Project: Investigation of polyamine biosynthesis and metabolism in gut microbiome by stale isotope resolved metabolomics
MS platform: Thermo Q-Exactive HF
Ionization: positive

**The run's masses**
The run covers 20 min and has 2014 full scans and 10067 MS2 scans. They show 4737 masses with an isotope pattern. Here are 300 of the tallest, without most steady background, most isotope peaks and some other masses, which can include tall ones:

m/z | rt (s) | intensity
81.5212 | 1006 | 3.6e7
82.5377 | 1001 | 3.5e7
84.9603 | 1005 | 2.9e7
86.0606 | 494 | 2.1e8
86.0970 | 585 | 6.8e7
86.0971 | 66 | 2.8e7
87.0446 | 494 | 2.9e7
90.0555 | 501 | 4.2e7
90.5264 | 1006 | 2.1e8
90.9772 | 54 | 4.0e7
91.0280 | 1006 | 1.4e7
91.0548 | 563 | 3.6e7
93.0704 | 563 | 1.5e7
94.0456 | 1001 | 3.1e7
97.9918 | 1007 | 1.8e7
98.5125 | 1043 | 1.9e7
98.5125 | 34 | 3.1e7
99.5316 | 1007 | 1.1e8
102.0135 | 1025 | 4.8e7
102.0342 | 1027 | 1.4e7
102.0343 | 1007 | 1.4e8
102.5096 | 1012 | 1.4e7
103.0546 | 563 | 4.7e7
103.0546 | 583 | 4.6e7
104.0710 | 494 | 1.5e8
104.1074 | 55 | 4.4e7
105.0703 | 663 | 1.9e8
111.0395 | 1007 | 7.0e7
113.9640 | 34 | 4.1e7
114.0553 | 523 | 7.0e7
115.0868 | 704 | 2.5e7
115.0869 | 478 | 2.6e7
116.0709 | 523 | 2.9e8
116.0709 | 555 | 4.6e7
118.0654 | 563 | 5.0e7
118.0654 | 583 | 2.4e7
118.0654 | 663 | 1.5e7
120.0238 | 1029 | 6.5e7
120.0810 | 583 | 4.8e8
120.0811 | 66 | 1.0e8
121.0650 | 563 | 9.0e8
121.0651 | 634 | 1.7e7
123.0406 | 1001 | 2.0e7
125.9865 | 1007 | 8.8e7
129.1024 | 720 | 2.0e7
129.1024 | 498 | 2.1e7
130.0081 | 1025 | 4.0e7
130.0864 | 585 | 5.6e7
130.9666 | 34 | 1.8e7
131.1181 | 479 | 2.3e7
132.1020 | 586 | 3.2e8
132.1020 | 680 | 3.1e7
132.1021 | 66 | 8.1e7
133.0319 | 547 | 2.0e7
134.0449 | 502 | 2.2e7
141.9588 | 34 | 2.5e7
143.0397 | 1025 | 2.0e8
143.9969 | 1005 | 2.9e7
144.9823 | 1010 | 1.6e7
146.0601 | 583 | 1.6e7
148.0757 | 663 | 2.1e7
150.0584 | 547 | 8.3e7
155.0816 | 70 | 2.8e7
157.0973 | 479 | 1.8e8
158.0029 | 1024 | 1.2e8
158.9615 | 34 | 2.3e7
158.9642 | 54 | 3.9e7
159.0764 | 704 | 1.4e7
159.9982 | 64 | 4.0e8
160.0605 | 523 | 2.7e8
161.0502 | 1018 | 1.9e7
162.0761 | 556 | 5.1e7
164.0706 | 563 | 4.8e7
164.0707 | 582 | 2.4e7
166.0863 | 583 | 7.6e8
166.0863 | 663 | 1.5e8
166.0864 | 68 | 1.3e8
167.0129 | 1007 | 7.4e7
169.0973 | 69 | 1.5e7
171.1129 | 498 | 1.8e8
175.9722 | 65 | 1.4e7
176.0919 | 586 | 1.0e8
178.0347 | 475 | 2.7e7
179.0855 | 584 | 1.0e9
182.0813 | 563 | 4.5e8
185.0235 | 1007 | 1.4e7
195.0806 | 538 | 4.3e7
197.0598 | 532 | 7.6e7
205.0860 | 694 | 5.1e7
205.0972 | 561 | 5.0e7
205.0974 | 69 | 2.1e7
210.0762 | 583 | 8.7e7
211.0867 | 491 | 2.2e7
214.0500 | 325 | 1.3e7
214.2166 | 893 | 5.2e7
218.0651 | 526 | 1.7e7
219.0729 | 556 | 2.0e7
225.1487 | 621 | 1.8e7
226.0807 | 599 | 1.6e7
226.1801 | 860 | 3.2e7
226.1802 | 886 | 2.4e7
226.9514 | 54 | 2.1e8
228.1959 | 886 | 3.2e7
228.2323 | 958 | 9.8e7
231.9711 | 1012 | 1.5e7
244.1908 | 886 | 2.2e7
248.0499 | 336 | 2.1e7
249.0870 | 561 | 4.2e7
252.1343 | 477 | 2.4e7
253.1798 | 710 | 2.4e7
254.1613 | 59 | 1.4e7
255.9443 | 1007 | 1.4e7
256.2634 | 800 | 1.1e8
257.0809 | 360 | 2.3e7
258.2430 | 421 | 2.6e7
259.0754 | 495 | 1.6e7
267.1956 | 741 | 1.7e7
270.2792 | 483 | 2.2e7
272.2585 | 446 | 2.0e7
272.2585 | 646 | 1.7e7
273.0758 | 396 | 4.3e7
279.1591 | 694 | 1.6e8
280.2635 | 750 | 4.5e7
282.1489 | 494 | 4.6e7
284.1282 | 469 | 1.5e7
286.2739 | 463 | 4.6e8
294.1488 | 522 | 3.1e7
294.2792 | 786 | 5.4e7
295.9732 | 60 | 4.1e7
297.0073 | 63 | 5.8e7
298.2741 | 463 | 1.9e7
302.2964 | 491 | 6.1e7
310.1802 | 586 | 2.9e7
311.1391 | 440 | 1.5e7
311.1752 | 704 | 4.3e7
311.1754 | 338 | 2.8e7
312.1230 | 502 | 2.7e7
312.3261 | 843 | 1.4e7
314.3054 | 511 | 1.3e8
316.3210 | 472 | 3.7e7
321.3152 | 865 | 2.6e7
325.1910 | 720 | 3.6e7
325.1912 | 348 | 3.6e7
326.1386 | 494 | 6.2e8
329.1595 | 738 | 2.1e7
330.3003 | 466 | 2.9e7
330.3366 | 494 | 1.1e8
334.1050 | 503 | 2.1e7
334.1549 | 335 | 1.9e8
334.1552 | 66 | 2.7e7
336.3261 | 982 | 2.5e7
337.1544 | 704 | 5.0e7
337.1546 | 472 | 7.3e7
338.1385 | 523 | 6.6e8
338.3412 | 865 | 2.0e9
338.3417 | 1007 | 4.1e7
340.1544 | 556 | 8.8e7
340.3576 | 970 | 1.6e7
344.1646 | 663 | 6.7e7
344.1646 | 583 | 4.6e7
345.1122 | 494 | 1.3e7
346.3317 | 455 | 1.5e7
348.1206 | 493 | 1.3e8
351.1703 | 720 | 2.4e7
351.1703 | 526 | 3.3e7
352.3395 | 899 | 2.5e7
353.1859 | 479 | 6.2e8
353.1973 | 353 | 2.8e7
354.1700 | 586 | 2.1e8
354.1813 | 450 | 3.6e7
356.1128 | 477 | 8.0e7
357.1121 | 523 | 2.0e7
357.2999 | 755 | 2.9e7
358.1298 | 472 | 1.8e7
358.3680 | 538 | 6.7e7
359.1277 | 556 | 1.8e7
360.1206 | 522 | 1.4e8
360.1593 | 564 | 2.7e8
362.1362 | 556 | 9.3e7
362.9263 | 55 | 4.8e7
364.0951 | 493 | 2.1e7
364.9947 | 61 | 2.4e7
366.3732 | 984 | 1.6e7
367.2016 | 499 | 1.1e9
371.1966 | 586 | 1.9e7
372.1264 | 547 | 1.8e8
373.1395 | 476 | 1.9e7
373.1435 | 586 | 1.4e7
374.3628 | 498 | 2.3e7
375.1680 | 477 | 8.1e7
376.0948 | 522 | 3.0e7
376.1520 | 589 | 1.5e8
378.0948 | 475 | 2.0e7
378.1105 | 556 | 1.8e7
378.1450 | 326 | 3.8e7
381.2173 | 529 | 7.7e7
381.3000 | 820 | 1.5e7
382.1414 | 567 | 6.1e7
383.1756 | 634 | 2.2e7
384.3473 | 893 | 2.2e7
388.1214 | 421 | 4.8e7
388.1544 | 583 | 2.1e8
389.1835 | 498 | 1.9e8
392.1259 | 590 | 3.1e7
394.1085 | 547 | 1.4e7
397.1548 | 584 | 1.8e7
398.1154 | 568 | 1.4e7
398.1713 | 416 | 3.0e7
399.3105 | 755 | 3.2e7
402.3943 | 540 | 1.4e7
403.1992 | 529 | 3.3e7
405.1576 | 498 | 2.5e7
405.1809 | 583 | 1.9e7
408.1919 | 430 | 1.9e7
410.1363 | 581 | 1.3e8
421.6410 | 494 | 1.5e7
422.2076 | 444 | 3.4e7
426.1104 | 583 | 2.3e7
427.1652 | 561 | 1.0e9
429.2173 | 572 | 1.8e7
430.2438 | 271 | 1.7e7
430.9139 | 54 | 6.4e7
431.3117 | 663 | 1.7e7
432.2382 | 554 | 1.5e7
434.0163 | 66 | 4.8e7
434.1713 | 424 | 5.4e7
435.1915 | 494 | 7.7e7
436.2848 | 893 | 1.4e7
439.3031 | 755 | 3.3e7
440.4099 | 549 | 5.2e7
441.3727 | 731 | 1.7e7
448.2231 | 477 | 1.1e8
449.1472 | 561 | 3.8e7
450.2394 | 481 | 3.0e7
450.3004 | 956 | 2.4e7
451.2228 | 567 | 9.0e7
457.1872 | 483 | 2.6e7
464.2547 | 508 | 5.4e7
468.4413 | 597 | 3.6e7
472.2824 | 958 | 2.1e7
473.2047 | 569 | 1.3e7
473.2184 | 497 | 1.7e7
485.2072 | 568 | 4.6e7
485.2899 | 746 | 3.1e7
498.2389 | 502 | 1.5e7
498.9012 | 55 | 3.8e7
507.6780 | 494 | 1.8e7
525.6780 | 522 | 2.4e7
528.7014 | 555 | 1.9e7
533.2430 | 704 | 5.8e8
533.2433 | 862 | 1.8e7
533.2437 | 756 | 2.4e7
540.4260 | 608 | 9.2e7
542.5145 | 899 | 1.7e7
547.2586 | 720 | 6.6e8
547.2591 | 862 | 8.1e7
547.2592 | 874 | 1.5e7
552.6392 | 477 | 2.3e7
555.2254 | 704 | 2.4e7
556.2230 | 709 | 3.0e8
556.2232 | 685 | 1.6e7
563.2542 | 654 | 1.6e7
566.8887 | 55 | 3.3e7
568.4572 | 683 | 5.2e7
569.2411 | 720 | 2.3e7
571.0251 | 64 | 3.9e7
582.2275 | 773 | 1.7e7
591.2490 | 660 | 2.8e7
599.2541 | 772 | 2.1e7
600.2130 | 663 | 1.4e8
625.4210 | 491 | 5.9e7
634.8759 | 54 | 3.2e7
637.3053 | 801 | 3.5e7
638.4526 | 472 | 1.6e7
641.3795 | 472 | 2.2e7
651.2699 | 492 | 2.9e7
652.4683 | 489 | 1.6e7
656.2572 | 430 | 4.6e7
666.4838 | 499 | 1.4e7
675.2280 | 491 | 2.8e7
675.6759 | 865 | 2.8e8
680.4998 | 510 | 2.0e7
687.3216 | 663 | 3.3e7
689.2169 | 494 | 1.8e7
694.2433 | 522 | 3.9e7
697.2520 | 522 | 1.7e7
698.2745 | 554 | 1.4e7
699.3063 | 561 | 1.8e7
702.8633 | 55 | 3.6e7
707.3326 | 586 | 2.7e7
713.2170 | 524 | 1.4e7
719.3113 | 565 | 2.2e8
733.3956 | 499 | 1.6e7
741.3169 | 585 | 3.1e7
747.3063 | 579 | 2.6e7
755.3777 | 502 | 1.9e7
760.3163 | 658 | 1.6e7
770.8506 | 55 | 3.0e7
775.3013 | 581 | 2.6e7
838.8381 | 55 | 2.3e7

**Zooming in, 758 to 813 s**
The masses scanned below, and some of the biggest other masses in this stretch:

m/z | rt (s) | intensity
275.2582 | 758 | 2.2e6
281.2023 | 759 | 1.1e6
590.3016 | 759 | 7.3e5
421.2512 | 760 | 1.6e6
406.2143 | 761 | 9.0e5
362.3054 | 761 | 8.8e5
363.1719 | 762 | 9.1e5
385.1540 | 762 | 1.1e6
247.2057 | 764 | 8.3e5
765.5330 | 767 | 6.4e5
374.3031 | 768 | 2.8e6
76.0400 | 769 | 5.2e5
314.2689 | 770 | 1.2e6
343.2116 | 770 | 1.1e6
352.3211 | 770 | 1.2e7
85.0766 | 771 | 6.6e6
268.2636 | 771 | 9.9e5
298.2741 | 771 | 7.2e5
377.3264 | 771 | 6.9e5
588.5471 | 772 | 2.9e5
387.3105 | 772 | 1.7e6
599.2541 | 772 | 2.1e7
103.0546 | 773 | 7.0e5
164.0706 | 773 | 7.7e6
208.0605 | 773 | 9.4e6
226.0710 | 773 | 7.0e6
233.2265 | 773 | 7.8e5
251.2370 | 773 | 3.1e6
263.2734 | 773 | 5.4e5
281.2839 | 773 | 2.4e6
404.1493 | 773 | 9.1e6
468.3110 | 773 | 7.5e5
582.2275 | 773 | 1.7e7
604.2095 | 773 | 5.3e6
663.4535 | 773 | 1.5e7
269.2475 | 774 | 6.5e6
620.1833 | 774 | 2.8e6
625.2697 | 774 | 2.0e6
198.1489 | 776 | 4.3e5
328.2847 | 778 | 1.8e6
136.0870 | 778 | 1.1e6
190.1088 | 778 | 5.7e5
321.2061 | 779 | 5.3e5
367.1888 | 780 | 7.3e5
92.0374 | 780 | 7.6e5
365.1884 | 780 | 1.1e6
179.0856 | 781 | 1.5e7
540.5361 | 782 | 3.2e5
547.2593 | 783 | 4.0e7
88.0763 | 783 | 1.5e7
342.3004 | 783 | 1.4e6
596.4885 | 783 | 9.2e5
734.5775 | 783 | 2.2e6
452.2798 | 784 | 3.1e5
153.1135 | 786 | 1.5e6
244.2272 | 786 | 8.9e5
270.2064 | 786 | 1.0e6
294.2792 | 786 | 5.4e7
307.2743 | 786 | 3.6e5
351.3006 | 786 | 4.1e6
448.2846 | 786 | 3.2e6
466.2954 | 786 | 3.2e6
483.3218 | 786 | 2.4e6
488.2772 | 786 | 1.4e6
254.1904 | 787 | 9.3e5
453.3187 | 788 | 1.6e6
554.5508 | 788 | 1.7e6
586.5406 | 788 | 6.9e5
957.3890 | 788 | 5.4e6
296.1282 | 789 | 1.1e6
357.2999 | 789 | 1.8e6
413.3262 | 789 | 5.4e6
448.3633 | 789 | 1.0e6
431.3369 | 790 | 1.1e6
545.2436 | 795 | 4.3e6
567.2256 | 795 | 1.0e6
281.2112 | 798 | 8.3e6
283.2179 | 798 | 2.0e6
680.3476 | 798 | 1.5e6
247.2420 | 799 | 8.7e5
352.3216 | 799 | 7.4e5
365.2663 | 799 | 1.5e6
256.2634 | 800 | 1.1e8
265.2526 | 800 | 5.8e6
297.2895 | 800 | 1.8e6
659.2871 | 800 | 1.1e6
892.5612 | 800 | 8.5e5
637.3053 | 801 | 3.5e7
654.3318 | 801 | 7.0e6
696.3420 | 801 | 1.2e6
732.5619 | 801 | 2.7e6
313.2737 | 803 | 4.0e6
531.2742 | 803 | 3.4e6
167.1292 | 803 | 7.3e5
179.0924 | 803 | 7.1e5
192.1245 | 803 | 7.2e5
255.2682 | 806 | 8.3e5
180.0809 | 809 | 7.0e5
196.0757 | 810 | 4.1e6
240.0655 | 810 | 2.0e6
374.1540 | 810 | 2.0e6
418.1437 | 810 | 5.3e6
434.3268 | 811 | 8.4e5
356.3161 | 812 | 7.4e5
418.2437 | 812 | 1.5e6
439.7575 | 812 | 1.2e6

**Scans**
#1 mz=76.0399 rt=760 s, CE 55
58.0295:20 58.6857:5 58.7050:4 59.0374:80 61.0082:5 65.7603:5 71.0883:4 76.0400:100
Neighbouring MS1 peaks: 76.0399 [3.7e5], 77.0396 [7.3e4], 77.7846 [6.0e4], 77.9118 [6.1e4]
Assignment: Best ion formula, uncertain: C2H6NO2+. (p = 0.53).
Peak formulas, by exact mass: 76.0400: C2H6NO2+ (precursor) | 58.0295: C2H4NO+ (H2O lost)

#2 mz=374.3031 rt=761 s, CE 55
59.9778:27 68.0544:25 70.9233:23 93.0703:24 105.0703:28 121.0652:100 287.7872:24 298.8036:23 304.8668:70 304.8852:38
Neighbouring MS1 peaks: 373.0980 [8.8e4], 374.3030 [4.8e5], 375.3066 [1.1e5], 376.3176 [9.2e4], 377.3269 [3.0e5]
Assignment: Best ion formula, uncertain: C22H41NNaO2+. This ion alone may not settle the call. Some main peaks are unassigned, so the spectrum may be mixed.

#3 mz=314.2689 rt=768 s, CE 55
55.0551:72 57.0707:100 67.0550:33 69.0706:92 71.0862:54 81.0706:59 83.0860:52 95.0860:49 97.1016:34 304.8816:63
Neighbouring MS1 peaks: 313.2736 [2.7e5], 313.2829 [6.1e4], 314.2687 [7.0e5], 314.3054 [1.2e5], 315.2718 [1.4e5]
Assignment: Ion formula C18H36NO3+; adduct and structure open. A better scan would help confirm this. (p = 0.97).
Peak formulas, by exact mass: 97.1016: C7H13+ | 95.0860: C7H11+ | 83.0860: C6H11+ | 81.0706: C6H9+ | 71.0862: C5H11+ | 69.0706: C5H9+ | 67.0550: C5H7+ | 57.0707: C4H9+ | 55.0551: C4H7+

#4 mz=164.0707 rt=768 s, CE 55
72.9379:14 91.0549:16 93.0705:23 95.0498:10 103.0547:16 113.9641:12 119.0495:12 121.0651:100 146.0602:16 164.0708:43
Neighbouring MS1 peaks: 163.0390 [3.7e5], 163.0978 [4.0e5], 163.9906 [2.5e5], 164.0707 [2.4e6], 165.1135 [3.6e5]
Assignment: Ion formula C9H10NO2+; adduct and structure open. (p = 1.00).
Peak formulas, by exact mass: 164.0708: C9H10NO2+ (precursor) | 146.0602: C9H8NO+ (H2O lost) | 121.0651: C8H9O+ (HNCO lost) | 119.0495: C8H7O+ (CH3NO lost) | 103.0547: C8H7+ (CH3NO2 lost) | 95.0498: C6H7O+ (C3H3NO lost) | 93.0705: C7H9+ (C2HNO2 lost) | 91.0549: C7H7+ (C2H3NO2 lost)

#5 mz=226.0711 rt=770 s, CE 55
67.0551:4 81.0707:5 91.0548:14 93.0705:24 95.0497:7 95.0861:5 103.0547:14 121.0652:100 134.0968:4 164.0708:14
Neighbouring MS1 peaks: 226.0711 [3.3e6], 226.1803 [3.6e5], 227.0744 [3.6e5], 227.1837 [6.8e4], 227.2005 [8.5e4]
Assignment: Best ion formula, uncertain: C10H12NO5+. (p = 0.74).
Peak formulas, by exact mass: 164.0708: C9H10NO2+ (CH2O3 lost) | 121.0652: C8H9O+ | 103.0547: C8H7+ | 95.0861: C7H11+ | 95.0497: C6H7O+ | 93.0705: C7H9+ | 91.0548: C7H7+ | 81.0707: C6H9+ | 67.0551: C5H7+

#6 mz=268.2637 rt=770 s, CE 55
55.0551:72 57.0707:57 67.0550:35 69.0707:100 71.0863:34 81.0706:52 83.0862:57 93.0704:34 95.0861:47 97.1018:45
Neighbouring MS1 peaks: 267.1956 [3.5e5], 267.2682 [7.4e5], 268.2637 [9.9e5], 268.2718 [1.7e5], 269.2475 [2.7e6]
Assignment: Ion formula C17H34NO+; adduct and structure open. (p = 1.00).
Peak formulas, by exact mass: 97.1018: C7H13+ | 95.0861: C7H11+ | 93.0704: C7H9+ | 83.0862: C6H11+ | 81.0706: C6H9+ | 71.0863: C5H11+ | 69.0707: C5H9+ | 67.0550: C5H7+ | 57.0707: C4H9+ | 55.0551: C4H7+

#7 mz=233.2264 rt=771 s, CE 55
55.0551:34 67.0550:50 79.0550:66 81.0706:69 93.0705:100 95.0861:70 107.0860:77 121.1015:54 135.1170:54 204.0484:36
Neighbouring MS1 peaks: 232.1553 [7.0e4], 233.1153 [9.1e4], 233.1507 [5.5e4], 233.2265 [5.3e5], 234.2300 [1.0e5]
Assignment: Elutes with scan 6, and the two masses fit one molecule, C17H30O, as [M+NH4]+ there and [M+H-H2O]+ here. That would make the ion C17H29+.
Peak formulas, by exact mass: 135.1170: C10H15+ (C7H14 lost) | 121.1015: C9H13+ | 107.0860: C8H11+ | 95.0861: C7H11+ | 93.0705: C7H9+ | 81.0706: C6H9+ | 79.0550: C6H7+ | 67.0550: C5H7+ | 55.0551: C4H7+

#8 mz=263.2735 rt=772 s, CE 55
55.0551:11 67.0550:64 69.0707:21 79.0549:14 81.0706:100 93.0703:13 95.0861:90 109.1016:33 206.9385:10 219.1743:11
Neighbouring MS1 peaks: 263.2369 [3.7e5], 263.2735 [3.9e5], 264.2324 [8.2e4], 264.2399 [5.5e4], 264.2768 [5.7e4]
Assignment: Ion formula C19H35+; adduct and structure open. (p = 0.99).
Peak formulas, by exact mass: 109.1016: C8H13+ | 95.0861: C7H11+ | 93.0703: C7H9+ | 81.0706: C6H9+ | 79.0549: C6H7+ | 69.0707: C5H9+ | 67.0550: C5H7+ | 55.0551: C4H7+

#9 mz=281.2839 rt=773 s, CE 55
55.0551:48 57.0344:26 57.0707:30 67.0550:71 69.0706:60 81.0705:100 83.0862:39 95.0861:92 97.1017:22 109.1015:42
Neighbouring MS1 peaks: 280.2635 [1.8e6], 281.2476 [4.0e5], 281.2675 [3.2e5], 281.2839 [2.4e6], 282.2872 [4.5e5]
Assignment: Ion formula C19H37O+; adduct and structure open. (p = 1.00).
Peak formulas, by exact mass: 109.1015: C8H13+ | 97.1017: C7H13+ | 95.0861: C7H11+ | 83.0862: C6H11+ | 81.0705: C6H9+ | 69.0706: C5H9+ | 67.0550: C5H7+ | 57.0707: C4H9+ | 57.0344: C3H5O+ | 55.0551: C4H7+

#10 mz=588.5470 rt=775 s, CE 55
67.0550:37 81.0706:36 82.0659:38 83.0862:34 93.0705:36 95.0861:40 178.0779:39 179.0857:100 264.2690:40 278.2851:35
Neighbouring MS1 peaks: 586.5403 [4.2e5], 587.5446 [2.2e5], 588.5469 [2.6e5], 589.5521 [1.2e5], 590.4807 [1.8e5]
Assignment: Fragments with one fitting formula: 95.0861 C7H11+, 93.0705 C7H9+, 83.0862 C6H11+, 82.0659 C5H8N+, 81.0706 C6H9+, 67.0550 C5H7+.

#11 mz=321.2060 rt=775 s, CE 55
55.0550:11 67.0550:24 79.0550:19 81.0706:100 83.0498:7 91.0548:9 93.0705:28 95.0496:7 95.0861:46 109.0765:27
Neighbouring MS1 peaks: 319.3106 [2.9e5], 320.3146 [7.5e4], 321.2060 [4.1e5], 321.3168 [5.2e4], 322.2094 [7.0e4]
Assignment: Ion formula C19H29O4+; adduct and structure open. (p = 0.99).
Peak formulas, by exact mass: 95.0861: C7H11+ | 95.0496: C6H7O+ | 93.0705: C7H9+ | 91.0548: C7H7+ | 83.0498: C5H7O+ | 81.0706: C6H9+ | 79.0550: C6H7+ | 67.0550: C5H7+ | 55.0550: C4H7+

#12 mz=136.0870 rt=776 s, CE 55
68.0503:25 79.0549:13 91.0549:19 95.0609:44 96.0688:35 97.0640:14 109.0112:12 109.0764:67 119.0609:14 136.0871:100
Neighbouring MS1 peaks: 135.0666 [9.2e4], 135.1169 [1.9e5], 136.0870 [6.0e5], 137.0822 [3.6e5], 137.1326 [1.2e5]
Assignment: Ion formula C7H10N3+; adduct and structure open. (p = 0.98).
Peak formulas, by exact mass: 136.0871: C7H10N3+ (precursor) | 119.0609: C7H7N2+ (NH3 lost) | 109.0764: C6H9N2+ (HCN lost) | 95.0609: C5H7N2+ (C2H3N lost) | 79.0549: C6H7+ (CH3N3 lost) | 68.0503: C4H6N+ (C3H4N2 lost)

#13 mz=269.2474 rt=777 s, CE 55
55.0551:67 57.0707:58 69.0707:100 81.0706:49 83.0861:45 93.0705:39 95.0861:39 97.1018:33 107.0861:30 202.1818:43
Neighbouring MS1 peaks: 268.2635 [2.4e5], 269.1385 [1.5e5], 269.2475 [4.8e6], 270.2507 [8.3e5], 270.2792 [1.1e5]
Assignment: Ion formula C17H33O2+; adduct and structure open. (p = 1.00). Class: Fatty Acyls.
Peak formulas, by exact mass: 107.0861: C8H11+ | 97.1018: C7H13+ | 95.0861: C7H11+ | 93.0705: C7H9+ | 83.0861: C6H11+ | 81.0706: C6H9+ | 69.0707: C5H9+ | 57.0707: C4H9+ | 55.0551: C4H7+
Ranked candidates for C17H34O3 [M+H-H2O]+: methyl 7-hydroxyhexadecanoate, CCCCCCCCCC(O)CCCCCC(=O)OC, p=0.07 | methyl 10-hydroxyhexadecanoate, CCCCCCC(O)CCCCCCCCC(=O)OC, p=0.07 | methyl 8-hydroxyhexadecanoate, CCCCCCCCC(O)CCCCCCC(=O)OC, p=0.06 | methyl 6-hydroxyhexadecanoate, CCCCCCCCCCC(O)CCCCC(=O)OC, p=0.05 | methyl 9-hydroxyhexadecanoate, CCCCCCCC(O)CCCCCCCC(=O)OC, p=0.03 | other, p=0.72

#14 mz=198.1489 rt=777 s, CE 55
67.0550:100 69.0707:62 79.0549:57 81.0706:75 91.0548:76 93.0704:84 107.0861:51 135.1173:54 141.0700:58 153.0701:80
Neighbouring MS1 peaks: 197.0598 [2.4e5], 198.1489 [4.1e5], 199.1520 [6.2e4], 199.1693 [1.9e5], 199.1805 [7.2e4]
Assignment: Ion formula C11H20NO2+; adduct and structure open. (p = 0.99).
Peak formulas, by exact mass: 135.1173: C10H15+ (CH5NO2 lost) | 107.0861: C8H11+ (C3H9NO2 lost) | 93.0704: C7H9+ | 91.0548: C7H7+ | 81.0706: C6H9+ | 79.0549: C6H7+ | 69.0707: C5H9+ | 67.0550: C5H7+

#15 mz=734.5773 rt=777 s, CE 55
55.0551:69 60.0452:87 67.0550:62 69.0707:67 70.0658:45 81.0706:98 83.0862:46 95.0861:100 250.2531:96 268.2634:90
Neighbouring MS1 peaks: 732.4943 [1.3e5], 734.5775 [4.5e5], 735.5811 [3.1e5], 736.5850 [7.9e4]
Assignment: Fragments with one fitting formula: 95.0861 C7H11+, 83.0862 C6H11+, 81.0706 C6H9+, 70.0658 C4H8N+, 69.0707 C5H9+, 67.0550 C5H7+, 60.0452 C2H6NO+. Possible markers: 70.0658 (proline immonium).

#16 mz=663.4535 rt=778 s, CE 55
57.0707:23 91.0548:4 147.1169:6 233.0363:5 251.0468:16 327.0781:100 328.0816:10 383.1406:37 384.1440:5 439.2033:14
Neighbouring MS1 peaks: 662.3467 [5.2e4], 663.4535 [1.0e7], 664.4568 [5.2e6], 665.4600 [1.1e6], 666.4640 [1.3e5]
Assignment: Ion C42H64O4P+, likely [M+H]+ of C42H63O4P; structure open.

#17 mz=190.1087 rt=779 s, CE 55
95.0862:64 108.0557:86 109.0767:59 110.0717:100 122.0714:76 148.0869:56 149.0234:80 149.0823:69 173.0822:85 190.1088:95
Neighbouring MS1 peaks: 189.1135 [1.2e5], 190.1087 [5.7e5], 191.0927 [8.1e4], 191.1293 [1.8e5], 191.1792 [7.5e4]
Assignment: Best ion formula, uncertain: C9H12N5+. (p = 0.84).
Peak formulas, by exact mass: 190.1088: C9H12N5+ (precursor) | 173.0822: C9H9N4+ (NH3 lost) | 149.0823: C7H9N4+ (C2H3N lost) | 148.0869: C8H10N3+ (CH2N2 lost) | 122.0714: C6H8N3+ (C3H4N2 lost) | 110.0717: C5H8N3+ (C4H4N2 lost) | 109.0767: C6H9N2+ (C3H3N3 lost) | 108.0557: C5H6N3+ (C4H6N2 lost)

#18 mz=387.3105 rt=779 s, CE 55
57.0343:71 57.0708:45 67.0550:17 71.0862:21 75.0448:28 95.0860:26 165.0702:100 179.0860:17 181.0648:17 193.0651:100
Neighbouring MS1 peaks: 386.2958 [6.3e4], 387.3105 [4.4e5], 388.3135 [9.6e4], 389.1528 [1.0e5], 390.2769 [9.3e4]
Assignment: Ion formula C22H43O5+; adduct and structure open.

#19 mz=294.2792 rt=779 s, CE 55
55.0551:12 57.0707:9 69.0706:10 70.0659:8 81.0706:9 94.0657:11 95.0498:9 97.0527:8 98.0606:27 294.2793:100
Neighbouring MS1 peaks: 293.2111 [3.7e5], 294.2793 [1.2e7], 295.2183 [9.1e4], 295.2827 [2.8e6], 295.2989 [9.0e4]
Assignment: Ion C19H36NO+, likely [M+H]+ of C19H35NO; structure open. (p = 0.85).
Peak formulas, by exact mass: 294.2793: C19H36NO+ (precursor) | 98.0606: C5H8NO+ | 95.0498: C6H7O+ | 94.0657: C6H8N+ | 81.0706: C6H9+ | 70.0659: C4H8N+ | 69.0706: C5H9+ | 57.0707: C4H9+ | 55.0551: C4H7+

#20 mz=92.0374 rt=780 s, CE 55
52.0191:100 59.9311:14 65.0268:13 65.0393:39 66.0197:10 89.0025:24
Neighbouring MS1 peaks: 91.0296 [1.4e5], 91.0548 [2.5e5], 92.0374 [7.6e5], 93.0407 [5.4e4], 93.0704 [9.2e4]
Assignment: Losses from the precursor: HCN to 65.0268.

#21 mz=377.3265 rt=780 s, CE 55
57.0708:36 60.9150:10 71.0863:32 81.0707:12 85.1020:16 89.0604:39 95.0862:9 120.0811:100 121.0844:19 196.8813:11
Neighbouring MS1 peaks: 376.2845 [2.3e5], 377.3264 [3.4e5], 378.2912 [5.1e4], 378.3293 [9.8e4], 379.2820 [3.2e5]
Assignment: Fragments with one fitting formula: 120.0811 C8H10N+, 95.0862 C7H11+, 89.0604 C4H9O2+, 85.1020 C6H13+, 81.0707 C6H9+, 71.0863 C5H11+. Possible markers: 120.0811 (phenylalanine immonium), 89.0604 (polyethylene glycol unit).

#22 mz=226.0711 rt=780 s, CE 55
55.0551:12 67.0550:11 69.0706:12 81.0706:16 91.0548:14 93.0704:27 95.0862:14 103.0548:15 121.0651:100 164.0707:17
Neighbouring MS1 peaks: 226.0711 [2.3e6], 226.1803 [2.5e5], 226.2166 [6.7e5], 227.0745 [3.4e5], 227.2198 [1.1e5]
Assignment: Ion C10H12NO5+, likely [M+H]+ of C10H11NO5; structure open. (p = 0.72).
Peak formulas, by exact mass: 164.0707: C9H10NO2+ (CH2O3 lost) | 121.0651: C8H9O+ | 103.0548: C8H7+ | 95.0862: C7H11+ | 93.0704: C7H9+ | 91.0548: C7H7+ | 81.0706: C6H9+ | 69.0706: C5H9+ | 67.0550: C5H7+ | 55.0551: C4H7+
Ranked candidates for C10H11NO5 [M+H]+: carboxy-[2-(4-hydroxyphenyl)ethyl]carbamic acid, O=C(O)N(CCc1ccc(O)cc1)C(=O)O, p=0.13 | other, p=0.87

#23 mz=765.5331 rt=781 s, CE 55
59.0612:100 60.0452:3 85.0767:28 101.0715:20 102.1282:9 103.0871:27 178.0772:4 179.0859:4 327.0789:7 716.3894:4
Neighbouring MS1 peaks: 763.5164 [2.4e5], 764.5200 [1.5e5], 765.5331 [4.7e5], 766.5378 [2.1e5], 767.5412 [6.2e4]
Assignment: Fragments with one fitting formula: 103.0871 C4H11N2O+, 102.1282 C6H16N+, 101.0715 C4H9N2O+, 85.0767 C4H9N2+, 59.0612 C2H7N2+.

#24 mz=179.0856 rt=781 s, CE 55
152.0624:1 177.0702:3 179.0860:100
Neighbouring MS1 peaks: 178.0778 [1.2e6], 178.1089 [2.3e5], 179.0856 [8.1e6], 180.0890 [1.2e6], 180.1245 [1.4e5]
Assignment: Ion formula C14H11+; adduct and structure open.

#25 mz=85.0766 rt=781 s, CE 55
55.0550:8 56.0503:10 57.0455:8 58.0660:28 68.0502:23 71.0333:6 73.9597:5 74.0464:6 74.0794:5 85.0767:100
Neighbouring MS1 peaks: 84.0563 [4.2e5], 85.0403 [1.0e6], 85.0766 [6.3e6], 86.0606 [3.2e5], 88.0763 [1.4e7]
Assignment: Losses from the precursor: NH3 to 68.0502, HCN to 58.0660, C2H4 to 57.0455. Fragments with one fitting formula: 68.0502 C4H6N+, 57.0455 C2H5N2+, 56.0503 C3H6N+, 55.0550 C4H7+.

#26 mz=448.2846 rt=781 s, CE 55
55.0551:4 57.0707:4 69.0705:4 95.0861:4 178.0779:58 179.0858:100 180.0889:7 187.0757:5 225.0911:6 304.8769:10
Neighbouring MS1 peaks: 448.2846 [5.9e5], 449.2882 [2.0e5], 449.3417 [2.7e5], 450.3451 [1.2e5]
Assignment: Best ion formula, uncertain: C29H38NO3+. (p = 0.83).
Peak formulas, by exact mass: 187.0757: C12H11O2+ | 179.0858: C14H11+ | 178.0779: C14H10+• | 69.0705: C5H9+ | 57.0707: C4H9+ | 55.0551: C4H7+

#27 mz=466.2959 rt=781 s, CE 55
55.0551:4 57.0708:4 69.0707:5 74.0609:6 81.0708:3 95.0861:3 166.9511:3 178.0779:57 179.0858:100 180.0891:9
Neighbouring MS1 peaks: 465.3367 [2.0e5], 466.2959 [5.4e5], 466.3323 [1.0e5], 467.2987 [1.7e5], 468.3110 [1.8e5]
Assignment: Best ion formula, uncertain: C29H40NO4+. (p = 0.83). Class: Fluorenes.
Peak formulas, by exact mass: 179.0858: C14H11+ | 178.0779: C14H10+• | 74.0609: C3H8NO+ | 69.0707: C5H9+

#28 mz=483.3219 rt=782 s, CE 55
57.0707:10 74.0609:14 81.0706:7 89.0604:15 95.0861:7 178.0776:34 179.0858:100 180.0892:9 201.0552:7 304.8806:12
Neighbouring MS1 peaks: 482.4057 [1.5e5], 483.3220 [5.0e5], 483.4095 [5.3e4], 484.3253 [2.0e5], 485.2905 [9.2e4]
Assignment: Elutes with scan 27, and the two masses fit one molecule, C29H39NO4, as [M+H]+ there and [M+NH4]+ here. The ion is then C29H43N2O4+.
Peak formulas, by exact mass: 201.0552: C12H9O3+ | 179.0858: C14H11+ | 178.0776: C14H10+• | 95.0861: C7H11+ | 81.0706: C6H9+ | 74.0609: C3H8NO+ | 57.0707: C4H9+

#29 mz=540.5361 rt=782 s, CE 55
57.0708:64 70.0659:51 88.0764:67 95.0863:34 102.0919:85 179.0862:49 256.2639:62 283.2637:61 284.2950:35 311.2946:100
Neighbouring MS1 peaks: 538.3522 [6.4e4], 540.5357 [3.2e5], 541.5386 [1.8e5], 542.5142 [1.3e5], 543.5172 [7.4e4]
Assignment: Ion formula C34H70NO3+; adduct and structure open. (p = 0.99).
Peak formulas, by exact mass: 283.2637: C18H35O2+ | 256.2639: C16H34NO+ | 95.0863: C7H11+ | 57.0708: C4H9+

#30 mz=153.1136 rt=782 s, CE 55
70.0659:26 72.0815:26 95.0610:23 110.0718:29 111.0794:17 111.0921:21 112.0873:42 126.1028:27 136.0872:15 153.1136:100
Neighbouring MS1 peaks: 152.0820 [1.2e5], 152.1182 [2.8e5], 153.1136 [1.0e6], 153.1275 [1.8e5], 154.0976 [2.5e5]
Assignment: Ion formula C7H13N4+; adduct and structure open. (p = 0.99).
Peak formulas, by exact mass: 153.1136: C7H13N4+ (precursor) | 136.0872: C7H10N3+ (NH3 lost) | 126.1028: C6H12N3+ (HCN lost) | 112.0873: C5H10N3+ (C2H3N lost) | 111.0921: C6H11N2+ (CH2N2 lost) | 110.0718: C5H8N3+ (C2H5N lost) | 95.0610: C5H7N2+ (C2H6N2 lost) | 72.0815: C4H10N+ (C3H3N3 lost) | 70.0659: C4H8N+ (C3H5N3 lost)

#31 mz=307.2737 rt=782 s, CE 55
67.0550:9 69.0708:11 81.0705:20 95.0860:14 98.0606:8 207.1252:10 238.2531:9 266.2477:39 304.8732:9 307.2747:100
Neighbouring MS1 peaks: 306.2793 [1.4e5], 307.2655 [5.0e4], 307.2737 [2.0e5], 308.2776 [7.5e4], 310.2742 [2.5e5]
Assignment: Fragments with one fitting formula: 98.0606 C5H8NO+, 95.0860 C7H11+, 81.0705 C6H9+, 69.0708 C5H9+, 67.0550 C5H7+.

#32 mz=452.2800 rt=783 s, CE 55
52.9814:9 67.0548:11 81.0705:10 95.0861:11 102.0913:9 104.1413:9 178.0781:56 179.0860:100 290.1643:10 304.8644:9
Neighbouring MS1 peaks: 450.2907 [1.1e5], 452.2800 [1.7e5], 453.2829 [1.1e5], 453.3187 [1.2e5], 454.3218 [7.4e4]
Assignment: Ion formula C28H38NO4+; adduct and structure open. (p = 0.92). Class: Fluorenes.
Peak formulas, by exact mass: 179.0860: C14H11+ | 178.0781: C14H10+• | 102.0913: C5H12NO+ | 95.0861: C7H11+ | 81.0705: C6H9+ | 67.0548: C5H7+

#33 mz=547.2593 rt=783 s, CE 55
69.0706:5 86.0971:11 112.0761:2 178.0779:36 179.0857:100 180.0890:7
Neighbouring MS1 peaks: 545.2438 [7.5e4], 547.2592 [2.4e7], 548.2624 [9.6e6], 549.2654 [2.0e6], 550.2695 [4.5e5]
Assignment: Best ion formula, uncertain: C35H35N2O4+. (p = 0.87).
Peak formulas, by exact mass: 179.0857: C14H11+ | 178.0779: C14H10+• | 86.0971: C5H12N+ | 69.0706: C5H9+

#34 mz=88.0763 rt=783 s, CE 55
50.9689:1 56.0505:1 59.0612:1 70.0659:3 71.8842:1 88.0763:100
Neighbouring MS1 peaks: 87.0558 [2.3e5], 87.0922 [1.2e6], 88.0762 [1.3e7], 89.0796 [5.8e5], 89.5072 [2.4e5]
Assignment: Losses from the precursor: H2O to 70.0659, CH4O to 56.0505. Fragments with one fitting formula: 70.0659 C4H8N+, 59.0612 C2H7N2+. Possible markers: 70.0659 (proline immonium).

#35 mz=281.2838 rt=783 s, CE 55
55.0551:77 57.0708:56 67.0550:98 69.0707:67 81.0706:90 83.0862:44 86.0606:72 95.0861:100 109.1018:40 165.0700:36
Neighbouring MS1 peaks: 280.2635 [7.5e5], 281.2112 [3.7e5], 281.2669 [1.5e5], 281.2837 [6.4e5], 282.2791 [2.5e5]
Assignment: Best ion formula, uncertain: C19H37O+. (p = 0.83) The spectrum may be mixed.
Peak formulas, by exact mass: 109.1018: C8H13+ | 95.0861: C7H11+ | 83.0862: C6H11+ | 81.0706: C6H9+ | 69.0707: C5H9+ | 67.0550: C5H7+ | 57.0708: C4H9+ | 55.0551: C4H7+
Ranked candidates for C19H36O [M+H]+: 2-[(Z)-dodec-2-enyl]-3-pentyloxirane, CCCCCCCCCC=CCC1OC1CCCCC, p=0.06 | 2-butyl-3-[(Z)-tridec-2-enyl]oxirane, CCCCCCCCCCC=CCC1OC1CCCC, p=0.05 | 9S,10R-Epoxy-6Z-nonadecene, CCCCCC=CCC1OC1CCCCCCCCC, p=0.04 | other, p=0.85

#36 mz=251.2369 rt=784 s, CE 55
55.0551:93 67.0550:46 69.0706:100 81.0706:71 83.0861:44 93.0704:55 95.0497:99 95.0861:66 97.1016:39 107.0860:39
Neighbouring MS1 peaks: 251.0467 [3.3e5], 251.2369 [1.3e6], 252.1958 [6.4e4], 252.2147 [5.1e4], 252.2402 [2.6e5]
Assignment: This mass peaks at the same time as that of scan 6, and together they fit one molecule, C17H30O, as [M+NH4]+ there and [M+H]+ here. The ion is then C17H31O+.
Peak formulas, by exact mass: 107.0860: C8H11+ | 97.1016: C7H13+ | 95.0861: C7H11+ | 95.0497: C6H7O+ | 93.0704: C7H9+ | 83.0861: C6H11+ | 81.0706: C6H9+ | 69.0706: C5H9+ | 67.0550: C5H7+ | 55.0551: C4H7+

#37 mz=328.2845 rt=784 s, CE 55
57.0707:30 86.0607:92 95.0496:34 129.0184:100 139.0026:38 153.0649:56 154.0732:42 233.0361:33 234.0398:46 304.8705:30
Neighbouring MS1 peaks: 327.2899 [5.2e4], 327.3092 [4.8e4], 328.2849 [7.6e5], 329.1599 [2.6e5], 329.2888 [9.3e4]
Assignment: Ion C19H38NO3+, likely [M+H]+ of C19H37NO3; structure open. Some main peaks are unassigned, so the spectrum may be mixed.

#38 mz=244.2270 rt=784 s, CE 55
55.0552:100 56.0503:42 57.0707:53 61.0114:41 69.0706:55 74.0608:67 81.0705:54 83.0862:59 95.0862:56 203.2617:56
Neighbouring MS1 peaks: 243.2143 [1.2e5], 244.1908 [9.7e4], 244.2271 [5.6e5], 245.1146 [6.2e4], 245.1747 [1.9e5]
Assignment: Ion formula C14H30NO2+; adduct and structure open. (p = 1.00).
Peak formulas, by exact mass: 95.0862: C7H11+ | 83.0862: C6H11+ | 81.0705: C6H9+ | 69.0706: C5H9+ | 57.0707: C4H9+ | 55.0552: C4H7+

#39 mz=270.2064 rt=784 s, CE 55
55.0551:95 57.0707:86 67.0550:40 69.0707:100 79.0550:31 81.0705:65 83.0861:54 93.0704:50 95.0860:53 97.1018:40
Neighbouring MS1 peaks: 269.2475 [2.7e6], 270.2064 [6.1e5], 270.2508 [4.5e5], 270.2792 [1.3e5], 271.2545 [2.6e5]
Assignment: Ion formula C15H28NO3+; adduct and structure open. (p = 1.00).
Peak formulas, by exact mass: 97.1018: C7H13+ | 95.0860: C7H11+ | 93.0704: C7H9+ | 83.0861: C6H11+ | 81.0705: C6H9+ | 79.0550: C6H7+ | 69.0707: C5H9+ | 67.0550: C5H7+ | 57.0707: C4H9+ | 55.0551: C4H7+

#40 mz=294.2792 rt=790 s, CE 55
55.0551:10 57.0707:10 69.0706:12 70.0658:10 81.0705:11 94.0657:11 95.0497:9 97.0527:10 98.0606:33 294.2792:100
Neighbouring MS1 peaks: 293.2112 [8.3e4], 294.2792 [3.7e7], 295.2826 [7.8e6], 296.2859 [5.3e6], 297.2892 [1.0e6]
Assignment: Ion C19H36NO+, likely [M+H]+ of C19H35NO; structure open. (p = 0.85).
Peak formulas, by exact mass: 294.2792: C19H36NO+ (precursor) | 98.0606: C5H8NO+ | 95.0497: C6H7O+ | 94.0657: C6H8N+ | 81.0705: C6H9+ | 70.0658: C4H8N+ | 69.0706: C5H9+ | 57.0707: C4H9+ | 55.0551: C4H7+

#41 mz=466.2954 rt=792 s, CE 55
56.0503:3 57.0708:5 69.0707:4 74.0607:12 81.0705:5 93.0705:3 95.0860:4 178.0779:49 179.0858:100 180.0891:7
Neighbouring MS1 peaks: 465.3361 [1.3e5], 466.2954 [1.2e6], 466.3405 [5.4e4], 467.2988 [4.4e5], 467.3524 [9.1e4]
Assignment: Elutes with scan 28, and the two masses fit one molecule, C29H39NO4, as [M+NH4]+ there and [M+H]+ here. So this ion is probably C29H40NO4+.
Peak formulas, by exact mass: 179.0858: C14H11+ | 178.0779: C14H10+• | 81.0705: C6H9+ | 74.0607: C3H8NO+ | 57.0708: C4H9+
Ranked candidates for C29H39NO4 [M+H]+: 2-(9H-fluoren-9-ylmethoxycarbonylamino)tetradecanoic acid, CCCCCCCCCCCCC(NC(=O)OCC1c2ccccc2-c2ccccc21)C(=O)O, p=0.19 | 14-(9H-fluoren-9-ylmethoxycarbonylamino)tetradecanoic acid, O=C(O)CCCCCCCCCCCCCNC(=O)OCC1c2ccccc2-c2ccccc21, p=0.04 | other, p=0.77

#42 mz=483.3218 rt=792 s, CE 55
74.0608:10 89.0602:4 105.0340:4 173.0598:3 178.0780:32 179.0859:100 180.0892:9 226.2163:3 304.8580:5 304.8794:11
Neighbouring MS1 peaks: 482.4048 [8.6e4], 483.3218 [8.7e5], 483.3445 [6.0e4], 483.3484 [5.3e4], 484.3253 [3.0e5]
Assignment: Elutes with scan 27, and together they fit one molecule, C29H39NO4, as [M+H]+ there and [M+NH4]+ here. The ion is then C29H43N2O4+.
Peak formulas, by exact mass: 179.0859: C14H11+ | 178.0780: C14H10+• | 74.0608: C3H8NO+

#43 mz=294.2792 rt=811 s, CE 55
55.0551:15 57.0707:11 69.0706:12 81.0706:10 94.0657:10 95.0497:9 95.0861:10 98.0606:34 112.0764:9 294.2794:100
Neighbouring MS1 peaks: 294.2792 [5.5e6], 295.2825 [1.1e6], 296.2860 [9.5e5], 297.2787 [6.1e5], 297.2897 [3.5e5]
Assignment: Ion C19H36NO+, likely [M+H]+ of C19H35NO; structure open. (p = 0.85).
Peak formulas, by exact mass: 294.2794: C19H36NO+ (precursor) | 112.0764: C6H10NO+ | 98.0606: C5H8NO+ | 95.0861: C7H11+ | 95.0497: C6H7O+ | 94.0657: C6H8N+ | 81.0706: C6H9+ | 69.0706: C5H9+ | 57.0707: C4H9+ | 55.0551: C4H7+

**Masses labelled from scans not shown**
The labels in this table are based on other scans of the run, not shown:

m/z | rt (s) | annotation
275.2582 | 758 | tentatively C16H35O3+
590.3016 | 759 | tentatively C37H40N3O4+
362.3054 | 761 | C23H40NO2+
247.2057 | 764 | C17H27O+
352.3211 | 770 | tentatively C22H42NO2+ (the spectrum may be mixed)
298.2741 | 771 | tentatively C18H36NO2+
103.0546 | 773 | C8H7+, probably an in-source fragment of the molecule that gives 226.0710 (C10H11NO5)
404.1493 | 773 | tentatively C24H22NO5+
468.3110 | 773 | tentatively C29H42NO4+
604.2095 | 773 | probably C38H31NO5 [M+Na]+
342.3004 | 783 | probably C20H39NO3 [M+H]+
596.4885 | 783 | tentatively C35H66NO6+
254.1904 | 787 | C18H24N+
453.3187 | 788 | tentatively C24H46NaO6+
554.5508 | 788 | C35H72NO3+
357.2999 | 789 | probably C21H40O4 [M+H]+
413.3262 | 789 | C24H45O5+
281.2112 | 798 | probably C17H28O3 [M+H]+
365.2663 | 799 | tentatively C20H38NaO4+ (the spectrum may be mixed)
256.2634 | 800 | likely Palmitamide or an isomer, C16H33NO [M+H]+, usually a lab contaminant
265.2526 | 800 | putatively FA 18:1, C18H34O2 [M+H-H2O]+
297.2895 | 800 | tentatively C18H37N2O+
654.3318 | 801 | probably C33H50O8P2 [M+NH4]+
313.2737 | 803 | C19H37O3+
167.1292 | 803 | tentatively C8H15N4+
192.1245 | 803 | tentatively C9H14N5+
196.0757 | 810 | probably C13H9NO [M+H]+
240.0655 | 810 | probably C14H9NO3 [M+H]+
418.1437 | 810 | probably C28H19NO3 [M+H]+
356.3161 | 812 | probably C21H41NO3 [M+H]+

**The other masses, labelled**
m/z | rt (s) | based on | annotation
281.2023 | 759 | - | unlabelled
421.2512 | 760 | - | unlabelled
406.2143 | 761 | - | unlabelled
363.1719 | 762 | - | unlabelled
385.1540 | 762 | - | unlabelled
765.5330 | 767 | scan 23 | unlabelled
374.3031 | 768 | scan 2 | tentatively C22H41NNaO2+ (the spectrum may be mixed)
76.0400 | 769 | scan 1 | tentatively C2H6NO2+
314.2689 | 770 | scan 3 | probably C18H36NO3+
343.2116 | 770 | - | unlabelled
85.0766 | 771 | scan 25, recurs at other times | unlabelled (perhaps background, or a peak's tail)
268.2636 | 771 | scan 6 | C17H34NO+, which with 251.2370 and 233.2265 fits [M+NH4]+ of C17H30O
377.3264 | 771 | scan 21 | unlabelled
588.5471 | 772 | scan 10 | unlabelled
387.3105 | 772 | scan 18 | probably C22H43O5+
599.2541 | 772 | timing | probably [M+NH4]+ of the molecule that gives 604.2095 (C38H31NO5)
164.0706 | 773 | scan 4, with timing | C9H10NO2+, probably an in-source fragment of the molecule that gives 226.0710 (C10H11NO5)
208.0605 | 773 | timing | probably [M+H-H2O]+ of the molecule that gives 226.0710 (C10H11NO5)
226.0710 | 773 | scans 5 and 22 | probably C10H11NO5 [M+H]+
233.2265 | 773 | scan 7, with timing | probably [M+H-H2O]+ of the molecule that gives 268.2636 (C17H30O)
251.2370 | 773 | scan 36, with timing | probably [M+H]+ of the molecule that gives 268.2636 (C17H30O)
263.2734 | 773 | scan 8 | C19H35+
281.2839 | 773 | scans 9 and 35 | C19H37O+
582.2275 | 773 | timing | probably [M+H]+ of the molecule that gives 604.2095 (C38H31NO5)
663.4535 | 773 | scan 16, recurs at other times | probably C42H63O4P [M+H]+ (perhaps background, or a peak's tail)
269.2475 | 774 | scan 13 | C17H33O2+
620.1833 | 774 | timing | probably [M+K]+ of the molecule that gives 604.2095 (C38H31NO5)
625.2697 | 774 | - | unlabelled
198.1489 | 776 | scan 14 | C11H20NO2+
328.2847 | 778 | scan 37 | probably C19H37NO3 [M+H]+ (the spectrum may be mixed)
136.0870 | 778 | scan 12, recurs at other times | C7H10N3+ (perhaps background, or a peak's tail)
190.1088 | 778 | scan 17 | tentatively C9H12N5+
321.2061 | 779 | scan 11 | C19H29O4+
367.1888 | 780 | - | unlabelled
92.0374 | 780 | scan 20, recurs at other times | unlabelled (perhaps background, or a peak's tail)
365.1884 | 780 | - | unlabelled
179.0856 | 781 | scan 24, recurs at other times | probably C14H11+ (perhaps background, or a peak's tail)
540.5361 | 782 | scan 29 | C34H70NO3+
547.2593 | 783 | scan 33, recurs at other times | tentatively C35H35N2O4+ (perhaps background, or a peak's tail)
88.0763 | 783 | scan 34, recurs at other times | unlabelled (perhaps background, or a peak's tail)
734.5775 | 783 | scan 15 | unlabelled
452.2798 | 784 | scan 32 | C28H38NO4+
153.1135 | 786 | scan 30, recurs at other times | C7H13N4+ (perhaps background, or a peak's tail)
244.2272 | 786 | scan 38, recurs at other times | C14H30NO2+ (perhaps background, or a peak's tail)
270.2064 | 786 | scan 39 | C15H28NO3+
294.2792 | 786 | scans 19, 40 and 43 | probably C19H35NO [M+H]+
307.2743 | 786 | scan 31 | unlabelled
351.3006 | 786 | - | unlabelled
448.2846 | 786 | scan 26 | tentatively C29H38NO3+
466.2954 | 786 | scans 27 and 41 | probably C29H39NO4 [M+H]+
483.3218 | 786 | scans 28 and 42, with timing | probably [M+NH4]+ of the molecule that gives 466.2954 (C29H39NO4)
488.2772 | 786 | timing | probably [M+Na]+ of the molecule that gives 466.2954 (C29H39NO4)
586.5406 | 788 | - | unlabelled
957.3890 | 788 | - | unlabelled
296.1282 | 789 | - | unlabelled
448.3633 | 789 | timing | probably [M+NH4]+ of the molecule that gives 453.3187 (tentatively C24H46O6)
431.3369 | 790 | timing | probably [M+H]+ of the molecule that gives 453.3187 (tentatively C24H46O6)
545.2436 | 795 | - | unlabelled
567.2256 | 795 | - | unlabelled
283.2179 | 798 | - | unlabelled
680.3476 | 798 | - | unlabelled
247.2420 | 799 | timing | probably [M+H-2H2O]+ of the molecule that gives 265.2526 (putatively FA 18:1)
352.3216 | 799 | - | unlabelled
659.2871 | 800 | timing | probably [M+Na]+ of the molecule that gives 654.3318 (C33H50O8P2)
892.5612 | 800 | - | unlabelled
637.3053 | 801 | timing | probably [M+H]+ of the molecule that gives 654.3318 (C33H50O8P2)
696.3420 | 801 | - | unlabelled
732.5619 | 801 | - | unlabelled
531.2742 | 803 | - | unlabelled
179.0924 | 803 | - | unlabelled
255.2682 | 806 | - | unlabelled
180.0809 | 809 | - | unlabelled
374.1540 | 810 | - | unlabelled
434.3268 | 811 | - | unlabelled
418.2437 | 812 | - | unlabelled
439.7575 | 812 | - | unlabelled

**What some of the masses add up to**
- At 771 s, 3 masses probably come from one molecule, C17H30O: 268.2636 [M+NH4]+, 251.2370 [M+H]+ and 233.2265 [M+H-H2O]+.
- At 773 s, 4 masses probably come from one molecule, C10H11NO5: 226.0710 [M+H]+, 208.0605 [M+H-H2O]+, 103.0546 fragment and 164.0706 fragment.
- At 773 s, 4 masses probably come from one molecule, C38H31NO5: 604.2095 [M+Na]+, 582.2275 [M+H]+, 599.2541 [M+NH4]+ and 620.1833 [M+K]+.
- At 786 s, 3 masses probably come from one molecule, C29H39NO4: 466.2954 [M+H]+, 488.2772 [M+Na]+ and 483.3218 [M+NH4]+.
- At 788 s, 3 masses probably come from one molecule, C24H46O6: 453.3187 [M+Na]+, 431.3369 [M+H]+ and 448.3633 [M+NH4]+.
- At 800 s, 2 masses probably come from one molecule, putatively FA 18:1 (C18H34O2): 265.2526 [M+H-H2O]+ and 247.2420 [M+H-2H2O]+.
- At 801 s, 3 masses probably come from one molecule, C33H50O8P2: 654.3318 [M+NH4]+, 637.3053 [M+H]+ and 659.2871 [M+Na]+.